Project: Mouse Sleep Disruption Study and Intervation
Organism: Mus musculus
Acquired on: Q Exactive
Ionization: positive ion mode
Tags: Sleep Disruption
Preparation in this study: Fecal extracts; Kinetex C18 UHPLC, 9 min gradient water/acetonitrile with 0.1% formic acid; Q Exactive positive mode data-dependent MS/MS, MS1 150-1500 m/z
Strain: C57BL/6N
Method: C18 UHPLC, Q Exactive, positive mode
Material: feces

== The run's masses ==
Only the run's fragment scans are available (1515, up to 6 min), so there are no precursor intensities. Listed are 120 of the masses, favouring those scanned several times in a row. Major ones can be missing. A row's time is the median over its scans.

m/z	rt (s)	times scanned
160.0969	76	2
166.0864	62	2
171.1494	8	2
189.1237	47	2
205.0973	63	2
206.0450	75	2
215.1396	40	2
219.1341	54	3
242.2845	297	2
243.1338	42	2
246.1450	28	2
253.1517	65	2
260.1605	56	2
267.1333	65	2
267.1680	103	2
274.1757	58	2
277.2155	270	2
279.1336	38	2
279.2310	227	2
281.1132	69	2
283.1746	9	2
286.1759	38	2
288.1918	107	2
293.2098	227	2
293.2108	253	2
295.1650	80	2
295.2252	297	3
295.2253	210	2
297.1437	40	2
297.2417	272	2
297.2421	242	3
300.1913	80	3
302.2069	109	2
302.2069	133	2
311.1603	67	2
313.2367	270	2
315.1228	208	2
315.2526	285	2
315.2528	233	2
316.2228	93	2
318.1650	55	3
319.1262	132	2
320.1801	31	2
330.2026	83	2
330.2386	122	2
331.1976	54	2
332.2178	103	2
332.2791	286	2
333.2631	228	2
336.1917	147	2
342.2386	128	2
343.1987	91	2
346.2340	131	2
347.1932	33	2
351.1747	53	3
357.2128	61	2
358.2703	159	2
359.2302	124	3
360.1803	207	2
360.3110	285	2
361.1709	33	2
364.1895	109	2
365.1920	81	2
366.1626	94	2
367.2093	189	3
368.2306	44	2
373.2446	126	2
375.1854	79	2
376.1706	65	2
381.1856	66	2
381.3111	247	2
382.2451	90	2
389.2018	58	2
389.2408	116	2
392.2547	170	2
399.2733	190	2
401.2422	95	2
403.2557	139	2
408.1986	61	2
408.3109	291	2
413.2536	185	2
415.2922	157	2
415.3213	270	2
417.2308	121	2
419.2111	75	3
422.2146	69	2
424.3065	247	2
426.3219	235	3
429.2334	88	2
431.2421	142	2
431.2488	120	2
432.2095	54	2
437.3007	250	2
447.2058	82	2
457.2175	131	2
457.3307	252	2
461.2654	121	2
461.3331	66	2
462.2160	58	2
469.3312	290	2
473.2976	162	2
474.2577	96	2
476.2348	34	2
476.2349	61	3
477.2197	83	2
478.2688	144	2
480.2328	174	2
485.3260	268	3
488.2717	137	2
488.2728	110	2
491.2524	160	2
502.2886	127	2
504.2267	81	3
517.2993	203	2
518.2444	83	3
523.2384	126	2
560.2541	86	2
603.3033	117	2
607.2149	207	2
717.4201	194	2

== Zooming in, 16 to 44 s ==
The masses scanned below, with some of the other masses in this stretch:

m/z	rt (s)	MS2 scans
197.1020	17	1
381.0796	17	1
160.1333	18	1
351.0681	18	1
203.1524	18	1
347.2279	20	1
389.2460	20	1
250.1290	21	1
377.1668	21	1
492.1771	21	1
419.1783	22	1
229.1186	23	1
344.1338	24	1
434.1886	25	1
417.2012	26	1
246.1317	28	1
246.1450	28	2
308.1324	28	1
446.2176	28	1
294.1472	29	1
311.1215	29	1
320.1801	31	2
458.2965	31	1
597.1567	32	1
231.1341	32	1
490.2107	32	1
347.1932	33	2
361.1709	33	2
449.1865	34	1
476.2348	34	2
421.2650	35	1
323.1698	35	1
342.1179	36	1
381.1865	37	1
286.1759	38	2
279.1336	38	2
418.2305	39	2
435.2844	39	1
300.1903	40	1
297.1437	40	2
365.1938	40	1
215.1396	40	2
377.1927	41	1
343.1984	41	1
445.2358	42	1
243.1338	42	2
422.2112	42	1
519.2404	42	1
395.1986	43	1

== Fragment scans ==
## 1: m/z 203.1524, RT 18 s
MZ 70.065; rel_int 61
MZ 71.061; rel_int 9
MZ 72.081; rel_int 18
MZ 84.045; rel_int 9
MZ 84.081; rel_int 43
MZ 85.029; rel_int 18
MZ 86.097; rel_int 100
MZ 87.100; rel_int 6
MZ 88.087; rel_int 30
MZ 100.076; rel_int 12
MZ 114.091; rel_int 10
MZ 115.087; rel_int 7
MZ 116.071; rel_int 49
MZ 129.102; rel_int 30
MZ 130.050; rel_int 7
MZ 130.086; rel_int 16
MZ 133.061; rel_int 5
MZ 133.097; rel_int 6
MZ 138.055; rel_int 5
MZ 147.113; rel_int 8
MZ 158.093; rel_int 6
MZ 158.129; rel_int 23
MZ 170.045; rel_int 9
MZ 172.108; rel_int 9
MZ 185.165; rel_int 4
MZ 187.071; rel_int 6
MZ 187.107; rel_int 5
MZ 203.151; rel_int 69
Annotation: Ion C8H19N4O2+, likely [M+H]+ of C8H18N4O2; structure open.
Peaks: 203.151: C8H19N4O2+ (precursor); 172.108: C7H14N3O2+; 158.129: C7H16N3O+; 158.093: C6H12N3O2+; 147.113: C6H15N2O2+; 133.097: C5H13N2O2+; 130.086: C6H12NO2+; 129.102: C6H13N2O+; 116.071: C5H10NO2+; 115.087: C5H11N2O+; 114.091: C6H12NO+; 100.076: C5H10NO+; 88.087: C3H10N3+; 86.097: C5H12N+; 85.029: C4H5O2+; 84.081: C5H10N+; 84.045: C4H6NO+; 72.081: C4H10N+; 71.061: C3H7N2+; 70.065: C4H8N+

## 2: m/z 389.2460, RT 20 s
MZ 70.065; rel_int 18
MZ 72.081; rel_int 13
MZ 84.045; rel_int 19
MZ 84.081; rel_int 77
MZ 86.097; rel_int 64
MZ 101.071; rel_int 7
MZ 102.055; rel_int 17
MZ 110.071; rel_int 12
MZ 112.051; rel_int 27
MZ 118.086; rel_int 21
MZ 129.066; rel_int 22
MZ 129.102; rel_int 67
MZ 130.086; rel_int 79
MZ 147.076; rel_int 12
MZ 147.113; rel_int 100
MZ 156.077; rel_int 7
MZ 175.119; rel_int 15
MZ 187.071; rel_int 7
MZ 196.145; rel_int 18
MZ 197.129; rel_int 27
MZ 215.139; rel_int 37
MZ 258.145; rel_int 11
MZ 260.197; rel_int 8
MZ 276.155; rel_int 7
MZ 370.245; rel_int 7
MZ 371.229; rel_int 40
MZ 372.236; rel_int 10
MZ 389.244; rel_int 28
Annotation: By mass alone: 147.113 C6H15N2O2+, 147.076 C5H11N2O3+, 129.066 C5H9N2O2+, 118.086 C5H12NO2+, 102.055 C4H8NO2+, 101.071 C4H9N2O+, 86.097 C5H12N+, 84.081 C5H10N+, 84.045 C4H6NO+, 72.081 C4H10N+, 70.065 C4H8N+. Possible markers: 86.097 (leucine or isoleucine immonium), 84.081 (lysine or pipecolate immonium), 84.045 (glutamate or glutamine fragment).

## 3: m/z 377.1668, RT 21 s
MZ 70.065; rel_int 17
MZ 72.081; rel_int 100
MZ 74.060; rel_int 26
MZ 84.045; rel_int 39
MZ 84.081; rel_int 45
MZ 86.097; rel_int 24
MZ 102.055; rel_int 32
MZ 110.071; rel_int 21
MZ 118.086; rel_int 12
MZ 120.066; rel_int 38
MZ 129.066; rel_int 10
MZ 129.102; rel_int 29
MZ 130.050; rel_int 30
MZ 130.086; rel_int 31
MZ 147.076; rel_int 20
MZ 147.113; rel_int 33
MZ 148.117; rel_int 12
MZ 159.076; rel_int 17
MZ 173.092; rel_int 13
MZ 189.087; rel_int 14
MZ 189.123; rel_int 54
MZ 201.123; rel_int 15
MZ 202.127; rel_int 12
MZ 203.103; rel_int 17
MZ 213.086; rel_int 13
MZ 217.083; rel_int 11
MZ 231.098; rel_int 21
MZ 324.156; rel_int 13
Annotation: Ranked ion formulas (unconfirmed): C14H25N4O8+ 0.27. By mass alone: 159.076 C6H11N2O3+, 147.113 C6H15N2O2+, 147.076 C5H11N2O3+, 130.050 C5H8NO3+, 129.066 C5H9N2O2+, 118.086 C5H12NO2+, 102.055 C4H8NO2+, 86.097 C5H12N+, 84.081 C5H10N+, 84.045 C4H6NO+, 74.060 C3H8NO+, 72.081 C4H10N+, 70.065 C4H8N+. Possible markers: 86.097 (leucine or isoleucine immonium), 84.081 (lysine or pipecolate immonium), 84.045 (glutamate or glutamine fragment).

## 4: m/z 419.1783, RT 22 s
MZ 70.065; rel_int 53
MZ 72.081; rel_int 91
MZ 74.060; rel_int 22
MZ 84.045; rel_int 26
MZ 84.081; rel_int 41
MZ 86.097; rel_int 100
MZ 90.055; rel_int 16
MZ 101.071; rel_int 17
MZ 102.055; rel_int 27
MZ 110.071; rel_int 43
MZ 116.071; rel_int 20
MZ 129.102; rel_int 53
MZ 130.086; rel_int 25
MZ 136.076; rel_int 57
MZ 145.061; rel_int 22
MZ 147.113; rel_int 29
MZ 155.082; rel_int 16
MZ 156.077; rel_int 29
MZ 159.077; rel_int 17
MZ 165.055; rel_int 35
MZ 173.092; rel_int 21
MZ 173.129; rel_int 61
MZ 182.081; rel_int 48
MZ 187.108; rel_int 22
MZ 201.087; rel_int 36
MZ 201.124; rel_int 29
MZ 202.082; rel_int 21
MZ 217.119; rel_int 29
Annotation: By mass alone: 159.077 C6H11N2O3+, 147.113 C6H15N2O2+, 145.061 C5H9N2O3+, 116.071 C5H10NO2+, 102.055 C4H8NO2+, 101.071 C4H9N2O+, 90.055 C3H8NO2+, 86.097 C5H12N+, 84.081 C5H10N+, 84.045 C4H6NO+, 74.060 C3H8NO+, 72.081 C4H10N+, 70.065 C4H8N+. Possible markers: 86.097 (leucine or isoleucine immonium), 84.081 (lysine or pipecolate immonium), 84.045 (glutamate or glutamine fragment).

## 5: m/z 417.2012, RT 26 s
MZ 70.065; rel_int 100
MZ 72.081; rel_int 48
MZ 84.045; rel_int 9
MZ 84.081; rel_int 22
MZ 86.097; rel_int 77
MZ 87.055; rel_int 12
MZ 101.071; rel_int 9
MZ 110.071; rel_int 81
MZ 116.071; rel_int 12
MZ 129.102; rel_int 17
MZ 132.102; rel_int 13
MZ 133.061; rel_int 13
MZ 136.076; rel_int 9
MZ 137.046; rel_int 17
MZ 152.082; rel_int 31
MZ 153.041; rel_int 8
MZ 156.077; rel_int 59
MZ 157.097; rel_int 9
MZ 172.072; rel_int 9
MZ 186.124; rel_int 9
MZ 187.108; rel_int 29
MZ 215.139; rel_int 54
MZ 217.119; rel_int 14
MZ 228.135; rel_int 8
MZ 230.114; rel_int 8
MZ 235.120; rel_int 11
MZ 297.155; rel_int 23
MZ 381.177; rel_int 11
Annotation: By mass alone: 116.071 C5H10NO2+, 101.071 C4H9N2O+, 87.055 C3H7N2O+, 86.097 C5H12N+, 84.081 C5H10N+, 84.045 C4H6NO+, 72.081 C4H10N+, 70.065 C4H8N+. Possible markers: 86.097 (leucine or isoleucine immonium), 84.081 (lysine or pipecolate immonium), 70.065 (proline immonium).

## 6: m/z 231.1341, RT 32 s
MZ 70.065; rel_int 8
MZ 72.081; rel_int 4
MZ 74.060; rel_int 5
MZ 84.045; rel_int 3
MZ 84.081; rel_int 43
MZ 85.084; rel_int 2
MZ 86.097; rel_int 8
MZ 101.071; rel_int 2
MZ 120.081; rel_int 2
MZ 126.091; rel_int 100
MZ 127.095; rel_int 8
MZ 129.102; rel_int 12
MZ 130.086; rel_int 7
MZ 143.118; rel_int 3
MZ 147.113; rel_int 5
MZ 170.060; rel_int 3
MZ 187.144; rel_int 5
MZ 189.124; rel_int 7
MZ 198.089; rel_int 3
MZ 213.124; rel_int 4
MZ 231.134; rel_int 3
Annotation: The ion is C10H19N2O4+. Likely class: Carboxylic acids and derivatives.
Peaks: 231.134: C10H19N2O4+ (precursor); 189.124: C8H17N2O3+; 187.144: C9H19N2O2+; 147.113: C6H15N2O2+; 130.086: C6H12NO2+; 129.102: C6H13N2O+; 126.091: C7H12NO+; 86.097: C5H12N+; 84.081: C5H10N+; 74.060: C3H8NO+; 72.081: C4H10N+; 70.065: C4H8N+

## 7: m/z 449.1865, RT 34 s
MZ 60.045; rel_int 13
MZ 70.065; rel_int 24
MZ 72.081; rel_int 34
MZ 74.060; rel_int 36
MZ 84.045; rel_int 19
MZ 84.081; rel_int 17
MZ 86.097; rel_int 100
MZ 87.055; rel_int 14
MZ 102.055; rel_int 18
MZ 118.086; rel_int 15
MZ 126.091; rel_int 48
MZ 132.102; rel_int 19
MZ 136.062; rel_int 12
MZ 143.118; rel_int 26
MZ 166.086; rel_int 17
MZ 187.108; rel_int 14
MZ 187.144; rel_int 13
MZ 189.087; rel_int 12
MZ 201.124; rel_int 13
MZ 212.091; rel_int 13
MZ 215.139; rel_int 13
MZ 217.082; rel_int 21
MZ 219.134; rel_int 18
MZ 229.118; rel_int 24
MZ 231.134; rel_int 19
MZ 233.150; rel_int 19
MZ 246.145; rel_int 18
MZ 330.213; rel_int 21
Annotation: Ranked ion formulas (unconfirmed): C17H29N4O10+ 0.11. By mass alone: 118.086 C5H12NO2+, 102.055 C4H8NO2+, 87.055 C3H7N2O+, 86.097 C5H12N+, 84.081 C5H10N+, 84.045 C4H6NO+, 74.060 C3H8NO+, 72.081 C4H10N+, 70.065 C4H8N+, 60.045 C2H6NO+. Possible markers: 86.097 (leucine or isoleucine immonium), 84.081 (lysine or pipecolate immonium), 84.045 (glutamate or glutamine fragment).

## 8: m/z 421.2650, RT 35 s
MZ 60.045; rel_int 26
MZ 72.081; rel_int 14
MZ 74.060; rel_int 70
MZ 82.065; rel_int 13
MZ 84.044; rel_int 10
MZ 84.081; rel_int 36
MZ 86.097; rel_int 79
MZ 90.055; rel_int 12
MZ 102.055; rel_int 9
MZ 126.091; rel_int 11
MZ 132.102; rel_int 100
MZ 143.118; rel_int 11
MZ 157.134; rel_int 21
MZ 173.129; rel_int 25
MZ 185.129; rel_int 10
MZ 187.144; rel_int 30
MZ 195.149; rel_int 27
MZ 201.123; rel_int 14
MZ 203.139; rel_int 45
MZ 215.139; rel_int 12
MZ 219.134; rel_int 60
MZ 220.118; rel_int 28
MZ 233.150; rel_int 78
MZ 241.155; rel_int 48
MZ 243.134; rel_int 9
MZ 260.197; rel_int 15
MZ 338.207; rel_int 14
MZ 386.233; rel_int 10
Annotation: Ranked ion formulas (unconfirmed): C18H37N4O7+ 0.18. By mass alone: 102.055 C4H8NO2+, 90.055 C3H8NO2+, 86.097 C5H12N+, 84.081 C5H10N+, 84.044 C4H6NO+, 82.065 C5H8N+, 74.060 C3H8NO+, 72.081 C4H10N+, 60.045 C2H6NO+. Possible markers: 86.097 (leucine or isoleucine immonium), 84.081 (lysine or pipecolate immonium).

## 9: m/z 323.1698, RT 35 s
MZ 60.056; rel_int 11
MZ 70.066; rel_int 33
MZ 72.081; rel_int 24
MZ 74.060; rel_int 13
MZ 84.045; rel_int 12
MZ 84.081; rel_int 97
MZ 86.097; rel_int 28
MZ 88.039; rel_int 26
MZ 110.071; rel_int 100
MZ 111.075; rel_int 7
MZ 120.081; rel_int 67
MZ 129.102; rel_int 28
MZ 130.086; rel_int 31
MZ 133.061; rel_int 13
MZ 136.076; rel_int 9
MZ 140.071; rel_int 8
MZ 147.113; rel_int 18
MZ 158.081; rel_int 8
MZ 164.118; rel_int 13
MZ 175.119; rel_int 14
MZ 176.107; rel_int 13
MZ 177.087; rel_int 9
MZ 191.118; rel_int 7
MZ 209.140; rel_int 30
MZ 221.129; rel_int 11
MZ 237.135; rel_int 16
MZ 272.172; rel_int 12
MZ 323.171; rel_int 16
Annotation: By mass alone: 147.113 C6H15N2O2+, 88.039 C3H6NO2+, 86.097 C5H12N+, 84.081 C5H10N+, 84.045 C4H6NO+, 74.060 C3H8NO+, 72.081 C4H10N+, 70.066 C4H8N+. Possible markers: 86.097 (leucine or isoleucine immonium), 84.081 (lysine or pipecolate immonium), 70.066 (proline immonium).

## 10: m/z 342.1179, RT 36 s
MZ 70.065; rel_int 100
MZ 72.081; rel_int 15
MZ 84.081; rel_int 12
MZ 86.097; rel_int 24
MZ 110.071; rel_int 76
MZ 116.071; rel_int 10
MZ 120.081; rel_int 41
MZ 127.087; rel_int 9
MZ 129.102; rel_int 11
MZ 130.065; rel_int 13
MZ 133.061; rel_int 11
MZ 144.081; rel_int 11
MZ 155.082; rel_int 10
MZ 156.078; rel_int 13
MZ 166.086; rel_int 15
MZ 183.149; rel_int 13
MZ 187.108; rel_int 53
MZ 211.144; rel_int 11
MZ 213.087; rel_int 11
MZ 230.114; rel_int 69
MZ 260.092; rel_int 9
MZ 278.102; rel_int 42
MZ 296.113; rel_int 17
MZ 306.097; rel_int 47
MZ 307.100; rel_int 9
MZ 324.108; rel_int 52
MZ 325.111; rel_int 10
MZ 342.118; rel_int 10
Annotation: Ion C15H20NO8+, likely [M+H]+ of C15H19NO8; structure open.
Ranked candidates for C15H19NO8 [M+H]+: O=C(O)C(Cc1ccccc1)NC(=O)C1OC(O)C(O)C(O)C1O (in silico), p=0.15; O=CC(O)C(O)C(O)C(O)C(=O)NC(Cc1ccccc1)C(=O)O (in silico), p=0.03; something else, p=0.82
Peaks: 342.118: C15H20NO8+ (precursor); 324.108: C15H18NO7+; 306.097: C15H16NO6+; 296.113: C14H18NO6+; 278.102: C14H16NO5+; 260.092: C14H14NO4+; 166.086: C9H12NO2+; 144.081: C10H10N+; 130.065: C9H8N+; 116.071: C5H10NO2+; 86.097: C5H12N+; 84.081: C5H10N+; 72.081: C4H10N+; 70.065: C4H8N+

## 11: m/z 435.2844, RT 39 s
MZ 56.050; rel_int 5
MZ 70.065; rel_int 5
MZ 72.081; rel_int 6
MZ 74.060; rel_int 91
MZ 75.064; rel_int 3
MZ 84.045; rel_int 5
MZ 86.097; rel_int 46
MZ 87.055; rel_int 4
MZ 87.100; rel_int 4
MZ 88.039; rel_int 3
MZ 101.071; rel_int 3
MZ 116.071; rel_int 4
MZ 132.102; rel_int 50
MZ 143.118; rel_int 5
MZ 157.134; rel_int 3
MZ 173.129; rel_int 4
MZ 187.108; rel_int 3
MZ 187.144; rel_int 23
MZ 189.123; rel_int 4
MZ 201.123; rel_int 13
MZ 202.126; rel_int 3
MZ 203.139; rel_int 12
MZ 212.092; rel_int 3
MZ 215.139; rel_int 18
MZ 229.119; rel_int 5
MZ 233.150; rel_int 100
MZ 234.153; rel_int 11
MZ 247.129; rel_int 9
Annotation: Ranked ion formulas (unconfirmed): C24H39N2O5+ 0.40. By mass alone: 86.097 C5H12N+, 74.060 C3H8NO+, 72.081 C4H10N+, 56.050 C3H6N+. Possible markers: 86.097 (leucine or isoleucine immonium).

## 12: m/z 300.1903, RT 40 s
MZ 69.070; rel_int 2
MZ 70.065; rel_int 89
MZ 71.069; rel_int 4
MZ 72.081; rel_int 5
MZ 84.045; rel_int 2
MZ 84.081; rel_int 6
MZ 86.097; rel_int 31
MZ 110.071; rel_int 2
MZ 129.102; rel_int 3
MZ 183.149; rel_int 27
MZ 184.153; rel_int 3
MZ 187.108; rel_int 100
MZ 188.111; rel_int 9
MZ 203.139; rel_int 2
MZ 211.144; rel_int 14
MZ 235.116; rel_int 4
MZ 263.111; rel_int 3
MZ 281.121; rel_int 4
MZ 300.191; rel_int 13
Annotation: Ion C14H26N3O4+, likely [M+H]+ of C14H25N3O4; structure open.
Ranked candidates for C14H25N3O4 [M+H]+: Ile-Pro-Ala, CCC(C)C(N)C(=O)N1CCCC1C(=O)NC(C)C(=O)O, p=0.16; Leu-Pro-Ala, CC(C)CC(N)C(=O)N1CCCC1C(=O)NC(C)C(=O)O, p=0.11; something else, p=0.73
Peaks: 300.191: C14H26N3O4+ (precursor); 211.144: C11H19N2O2+; 187.108: C8H15N2O3+; 183.149: C10H19N2O+; 86.097: C5H12N+; 84.081: C5H10N+; 72.081: C4H10N+; 70.065: C4H8N+

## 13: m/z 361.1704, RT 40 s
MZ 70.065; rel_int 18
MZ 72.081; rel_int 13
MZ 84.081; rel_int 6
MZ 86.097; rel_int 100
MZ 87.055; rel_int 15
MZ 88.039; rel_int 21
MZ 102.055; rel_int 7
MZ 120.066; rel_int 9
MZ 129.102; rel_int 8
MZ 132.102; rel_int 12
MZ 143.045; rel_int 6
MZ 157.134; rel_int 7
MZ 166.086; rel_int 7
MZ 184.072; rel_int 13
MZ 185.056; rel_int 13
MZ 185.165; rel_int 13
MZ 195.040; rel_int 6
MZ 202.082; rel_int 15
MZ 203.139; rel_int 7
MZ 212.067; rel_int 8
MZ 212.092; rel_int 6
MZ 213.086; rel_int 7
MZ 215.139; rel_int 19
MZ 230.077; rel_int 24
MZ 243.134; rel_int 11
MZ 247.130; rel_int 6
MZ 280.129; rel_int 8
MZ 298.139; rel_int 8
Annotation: Tentatively Asn-Asp-Ile, CCC(C)C(NC(=O)C(CC(=O)O)NC(=O)C(N)CC(N)=O)C(=O)O or a related isomer (C14H24N4O7, [M+H]+). Likely class: Polypeptides.
Ranked candidates for C14H24N4O7 [M+H]+: Asn-Asp-Ile, CCC(C)C(NC(=O)C(CC(=O)O)NC(=O)C(N)CC(N)=O)C(=O)O, p=0.31; Asn-Asp-Leu, CC(C)CC(NC(=O)C(CC(=O)O)NC(=O)C(N)CC(N)=O)C(=O)O, p=0.06; something else, p=0.63
Peaks: 298.139: C13H20N3O5+; 280.129: C13H18N3O4+; 247.130: C10H19N2O5+; 243.134: C11H19N2O4+; 230.077: C8H12N3O5+; 215.139: C10H19N2O3+; 213.086: C9H13N2O4+; 212.092: C10H14NO4+; 212.067: C8H10N3O4+; 203.139: C9H19N2O3+; 202.082: C7H12N3O4+; 195.040: C8H7N2O4+; 185.165: C10H21N2O+; 185.056: C7H9N2O4+; 184.072: C7H10N3O3+; 166.086: C9H12NO2+; 157.134: C8H17N2O+; 143.045: C5H7N2O3+; 132.102: C6H14NO2+; 129.102: C6H13N2O+; 102.055: C4H8NO2+; 88.039: C3H6NO2+; 87.055: C3H7N2O+; 86.097: C5H12N+; 84.081: C5H10N+; 72.081: C4H10N+; 70.065: C4H8N+

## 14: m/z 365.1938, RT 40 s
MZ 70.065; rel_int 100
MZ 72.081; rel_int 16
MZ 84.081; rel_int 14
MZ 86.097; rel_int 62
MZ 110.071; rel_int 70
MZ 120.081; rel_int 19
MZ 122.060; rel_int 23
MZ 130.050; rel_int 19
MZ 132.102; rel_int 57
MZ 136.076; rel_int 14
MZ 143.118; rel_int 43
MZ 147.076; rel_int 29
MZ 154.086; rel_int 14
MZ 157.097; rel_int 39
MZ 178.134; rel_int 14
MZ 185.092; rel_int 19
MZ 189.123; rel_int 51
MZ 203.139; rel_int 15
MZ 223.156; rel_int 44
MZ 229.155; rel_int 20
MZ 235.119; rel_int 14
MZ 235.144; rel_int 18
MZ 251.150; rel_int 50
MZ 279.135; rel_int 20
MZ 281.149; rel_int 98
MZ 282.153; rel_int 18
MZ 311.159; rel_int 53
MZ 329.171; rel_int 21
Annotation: Ion C15H29N2O8+, likely [M+H]+ of C15H28N2O8; structure open.
Peaks: 329.171: C15H25N2O6+; 311.159: C15H23N2O5+; 281.149: C14H21N2O4+; 279.135: C14H19N2O4+; 251.150: C11H23O6+; 235.144: C13H19N2O2+; 235.119: C10H19O6+; 229.155: C11H21N2O3+; 223.156: C13H21NO2+•; 203.139: C9H19N2O3+; 189.123: C8H17N2O3+; 185.092: C8H13N2O3+; 157.097: C7H13N2O2+; 154.086: C8H12NO2+; 147.076: C5H11N2O3+; 143.118: C7H15N2O+; 136.076: C8H10NO+; 132.102: C6H14NO2+; 130.050: C5H8NO3+; 122.060: C7H8NO+; 86.097: C5H12N+; 84.081: C5H10N+; 72.081: C4H10N+; 70.065: C4H8N+

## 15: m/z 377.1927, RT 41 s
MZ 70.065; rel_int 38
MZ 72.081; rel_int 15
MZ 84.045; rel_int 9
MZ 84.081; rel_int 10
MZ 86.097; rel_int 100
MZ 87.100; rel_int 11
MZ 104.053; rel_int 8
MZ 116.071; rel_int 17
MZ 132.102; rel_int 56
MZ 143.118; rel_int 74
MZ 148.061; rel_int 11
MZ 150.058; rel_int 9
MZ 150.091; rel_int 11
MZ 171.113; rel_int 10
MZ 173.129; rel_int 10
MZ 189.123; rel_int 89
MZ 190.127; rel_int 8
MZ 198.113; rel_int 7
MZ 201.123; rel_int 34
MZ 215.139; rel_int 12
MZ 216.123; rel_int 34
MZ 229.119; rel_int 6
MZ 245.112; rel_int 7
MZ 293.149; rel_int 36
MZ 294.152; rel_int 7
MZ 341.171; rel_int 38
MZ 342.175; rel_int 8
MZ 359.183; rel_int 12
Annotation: Tentative composition C16H29N2O8+.
Peaks: 359.183: C16H27N2O7+; 341.171: C16H25N2O6+; 293.149: C15H21N2O4+; 245.112: C10H17N2O5+; 229.119: C10H17N2O4+; 216.123: C10H18NO4+; 215.139: C10H19N2O3+; 201.123: C9H17N2O3+; 198.113: C10H16NO3+; 189.123: C8H17N2O3+; 173.129: C8H17N2O2+; 171.113: C8H15N2O2+; 150.091: C9H12NO+; 148.061: C5H10NO4+; 143.118: C7H15N2O+; 132.102: C6H14NO2+; 116.071: C5H10NO2+; 86.097: C5H12N+; 84.081: C5H10N+; 84.045: C4H6NO+; 72.081: C4H10N+; 70.065: C4H8N+

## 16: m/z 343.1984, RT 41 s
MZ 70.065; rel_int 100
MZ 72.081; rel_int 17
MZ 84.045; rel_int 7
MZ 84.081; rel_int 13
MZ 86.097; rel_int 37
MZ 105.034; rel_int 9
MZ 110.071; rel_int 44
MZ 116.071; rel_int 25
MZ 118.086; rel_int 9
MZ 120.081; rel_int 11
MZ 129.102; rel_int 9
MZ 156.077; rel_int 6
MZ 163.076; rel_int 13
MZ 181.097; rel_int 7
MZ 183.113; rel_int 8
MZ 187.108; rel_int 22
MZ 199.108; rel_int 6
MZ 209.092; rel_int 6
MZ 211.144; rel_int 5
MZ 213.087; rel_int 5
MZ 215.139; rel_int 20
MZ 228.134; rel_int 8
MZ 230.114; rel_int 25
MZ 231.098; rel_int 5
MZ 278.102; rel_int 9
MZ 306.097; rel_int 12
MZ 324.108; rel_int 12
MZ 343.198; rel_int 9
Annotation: Tentatively Leu-Asn-Pro, CC(C)CC(N)C(=O)NC(CC(N)=O)C(=O)N1CCCC1C(=O)O or a related isomer (C15H26N4O5, [M+H]+).
Ranked candidates for C15H26N4O5 [M+H]+: Leu-Asn-Pro, CC(C)CC(N)C(=O)NC(CC(N)=O)C(=O)N1CCCC1C(=O)O, p=0.38; Ile-Asn-Pro, CCC(C)C(N)C(=O)NC(CC(N)=O)C(=O)N1CCCC1C(=O)O, p=0.07; something else, p=0.55
Peaks: 343.198: C15H27N4O5+ (precursor); 231.098: C9H15N2O5+; 230.114: C9H16N3O4+; 228.134: C10H18N3O3+; 215.139: C10H19N2O3+; 213.087: C9H13N2O4+; 211.144: C11H19N2O2+; 209.092: C10H13N2O3+; 199.108: C9H15N2O3+; 187.108: C8H15N2O3+; 183.113: C9H15N2O2+; 181.097: C9H13N2O2+; 163.076: C10H11O2+; 156.077: C6H10N3O2+; 129.102: C6H13N2O+; 118.086: C5H12NO2+; 116.071: C5H10NO2+; 110.071: C5H8N3+; 105.034: C7H5O+; 86.097: C5H12N+; 84.081: C5H10N+; 84.045: C4H6NO+; 72.081: C4H10N+; 70.065: C4H8N+

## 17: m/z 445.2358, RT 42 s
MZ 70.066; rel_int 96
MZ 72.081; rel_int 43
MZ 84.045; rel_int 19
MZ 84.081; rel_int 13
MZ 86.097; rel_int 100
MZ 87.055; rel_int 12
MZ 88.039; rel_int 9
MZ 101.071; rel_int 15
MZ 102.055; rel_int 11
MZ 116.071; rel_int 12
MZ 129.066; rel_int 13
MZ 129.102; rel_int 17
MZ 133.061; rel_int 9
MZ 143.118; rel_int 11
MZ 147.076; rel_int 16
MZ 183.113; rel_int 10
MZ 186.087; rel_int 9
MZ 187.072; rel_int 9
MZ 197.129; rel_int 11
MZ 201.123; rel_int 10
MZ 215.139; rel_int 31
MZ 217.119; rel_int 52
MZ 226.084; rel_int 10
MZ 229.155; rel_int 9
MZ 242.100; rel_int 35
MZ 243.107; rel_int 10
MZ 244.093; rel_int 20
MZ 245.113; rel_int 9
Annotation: Ranked ion formulas (unconfirmed): C21H37N2O6S+ 0.16. By mass alone: 147.076 C5H11N2O3+, 129.066 C5H9N2O2+, 116.071 C5H10NO2+, 102.055 C4H8NO2+, 101.071 C4H9N2O+, 88.039 C3H6NO2+, 87.055 C3H7N2O+, 86.097 C5H12N+, 84.081 C5H10N+, 84.045 C4H6NO+, 72.081 C4H10N+, 70.066 C4H8N+. Possible markers: 86.097 (leucine or isoleucine immonium), 84.045 (glutamate or glutamine fragment), 70.066 (proline immonium).

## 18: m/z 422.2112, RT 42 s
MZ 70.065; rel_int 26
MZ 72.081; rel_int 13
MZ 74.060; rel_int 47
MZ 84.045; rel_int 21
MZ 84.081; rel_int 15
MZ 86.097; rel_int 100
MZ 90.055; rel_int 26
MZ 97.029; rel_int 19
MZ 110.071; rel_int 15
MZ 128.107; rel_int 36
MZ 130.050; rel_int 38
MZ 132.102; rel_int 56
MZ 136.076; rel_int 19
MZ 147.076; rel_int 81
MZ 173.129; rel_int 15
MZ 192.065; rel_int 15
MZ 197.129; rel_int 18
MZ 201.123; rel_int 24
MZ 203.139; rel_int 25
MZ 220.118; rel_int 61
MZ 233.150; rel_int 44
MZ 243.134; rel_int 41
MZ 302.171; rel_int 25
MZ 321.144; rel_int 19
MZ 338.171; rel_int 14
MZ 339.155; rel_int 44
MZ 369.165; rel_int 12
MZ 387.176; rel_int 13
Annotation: Ranked ion formulas (unconfirmed): C17H32N3O9+ 0.18. Neutral losses: H2O + NH3 to 387.176. By mass alone: 147.076 C5H11N2O3+, 130.050 C5H8NO3+, 90.055 C3H8NO2+, 86.097 C5H12N+, 84.081 C5H10N+, 84.045 C4H6NO+, 74.060 C3H8NO+, 72.081 C4H10N+, 70.065 C4H8N+. Possible markers: 86.097 (leucine or isoleucine immonium), 84.081 (lysine or pipecolate immonium), 84.045 (glutamate or glutamine fragment).

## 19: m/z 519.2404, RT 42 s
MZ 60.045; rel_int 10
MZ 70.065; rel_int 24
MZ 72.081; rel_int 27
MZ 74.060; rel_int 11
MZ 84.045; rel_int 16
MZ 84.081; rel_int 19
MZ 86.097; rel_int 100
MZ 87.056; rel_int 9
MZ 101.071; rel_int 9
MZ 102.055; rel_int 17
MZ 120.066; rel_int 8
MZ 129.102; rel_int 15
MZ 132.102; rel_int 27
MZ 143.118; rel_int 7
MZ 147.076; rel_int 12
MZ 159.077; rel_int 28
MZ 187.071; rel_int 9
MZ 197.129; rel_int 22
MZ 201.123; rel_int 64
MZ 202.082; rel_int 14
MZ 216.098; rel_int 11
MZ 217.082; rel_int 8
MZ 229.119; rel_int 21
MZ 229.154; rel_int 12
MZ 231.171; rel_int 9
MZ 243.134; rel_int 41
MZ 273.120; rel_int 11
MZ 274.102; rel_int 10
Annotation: Ranked ion formulas (unconfirmed): C19H39N2O14+ 0.20; C20H35N6O10+ 0.09. By mass alone: 147.076 C5H11N2O3+, 102.055 C4H8NO2+, 101.071 C4H9N2O+, 87.056 C3H7N2O+, 86.097 C5H12N+, 84.081 C5H10N+, 84.045 C4H6NO+, 74.060 C3H8NO+, 72.081 C4H10N+, 70.065 C4H8N+, 60.045 C2H6NO+. Possible markers: 86.097 (leucine or isoleucine immonium), 84.081 (lysine or pipecolate immonium), 84.045 (glutamate or glutamine fragment).

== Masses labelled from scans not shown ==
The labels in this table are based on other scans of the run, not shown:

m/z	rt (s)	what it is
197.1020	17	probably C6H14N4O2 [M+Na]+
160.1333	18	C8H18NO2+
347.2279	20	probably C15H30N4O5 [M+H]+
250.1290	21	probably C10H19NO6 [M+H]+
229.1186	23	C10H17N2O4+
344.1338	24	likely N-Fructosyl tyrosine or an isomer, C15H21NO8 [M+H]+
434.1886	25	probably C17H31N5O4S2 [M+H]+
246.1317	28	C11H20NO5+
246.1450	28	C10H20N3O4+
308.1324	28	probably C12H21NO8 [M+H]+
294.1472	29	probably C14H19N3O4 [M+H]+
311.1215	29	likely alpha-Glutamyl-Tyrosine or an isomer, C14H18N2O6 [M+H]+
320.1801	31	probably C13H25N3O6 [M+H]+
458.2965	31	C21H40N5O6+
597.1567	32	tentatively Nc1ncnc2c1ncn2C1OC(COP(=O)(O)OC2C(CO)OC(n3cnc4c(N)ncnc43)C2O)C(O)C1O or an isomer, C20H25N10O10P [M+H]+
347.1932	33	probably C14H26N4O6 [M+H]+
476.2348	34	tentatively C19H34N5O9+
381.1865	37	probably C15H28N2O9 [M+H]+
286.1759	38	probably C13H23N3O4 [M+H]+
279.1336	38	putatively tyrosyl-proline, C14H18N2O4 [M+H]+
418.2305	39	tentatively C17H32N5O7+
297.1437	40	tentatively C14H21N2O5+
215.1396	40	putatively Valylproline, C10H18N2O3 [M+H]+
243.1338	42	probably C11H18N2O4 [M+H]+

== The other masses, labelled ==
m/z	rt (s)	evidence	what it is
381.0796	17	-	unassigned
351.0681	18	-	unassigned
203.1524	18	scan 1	probably C8H18N4O2 [M+H]+
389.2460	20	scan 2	unassigned
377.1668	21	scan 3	unassigned
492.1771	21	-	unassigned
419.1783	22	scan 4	unassigned
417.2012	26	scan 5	unassigned
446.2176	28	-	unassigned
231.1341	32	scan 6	C10H19N2O4+
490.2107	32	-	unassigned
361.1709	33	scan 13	tentatively Asn-Asp-Ile or an isomer, C14H24N4O7 [M+H]+
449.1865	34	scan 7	unassigned
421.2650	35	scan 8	unassigned
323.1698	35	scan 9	unassigned
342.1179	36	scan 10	probably C15H19NO8 [M+H]+
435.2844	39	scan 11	unassigned
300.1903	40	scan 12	probably C14H25N3O4 [M+H]+
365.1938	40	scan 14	probably C15H28N2O8 [M+H]+
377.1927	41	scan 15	tentatively C16H29N2O8+
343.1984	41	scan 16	tentatively Leu-Asn-Pro or an isomer, C15H26N4O5 [M+H]+
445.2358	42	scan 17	unassigned
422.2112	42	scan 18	unassigned
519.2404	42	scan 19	unassigned
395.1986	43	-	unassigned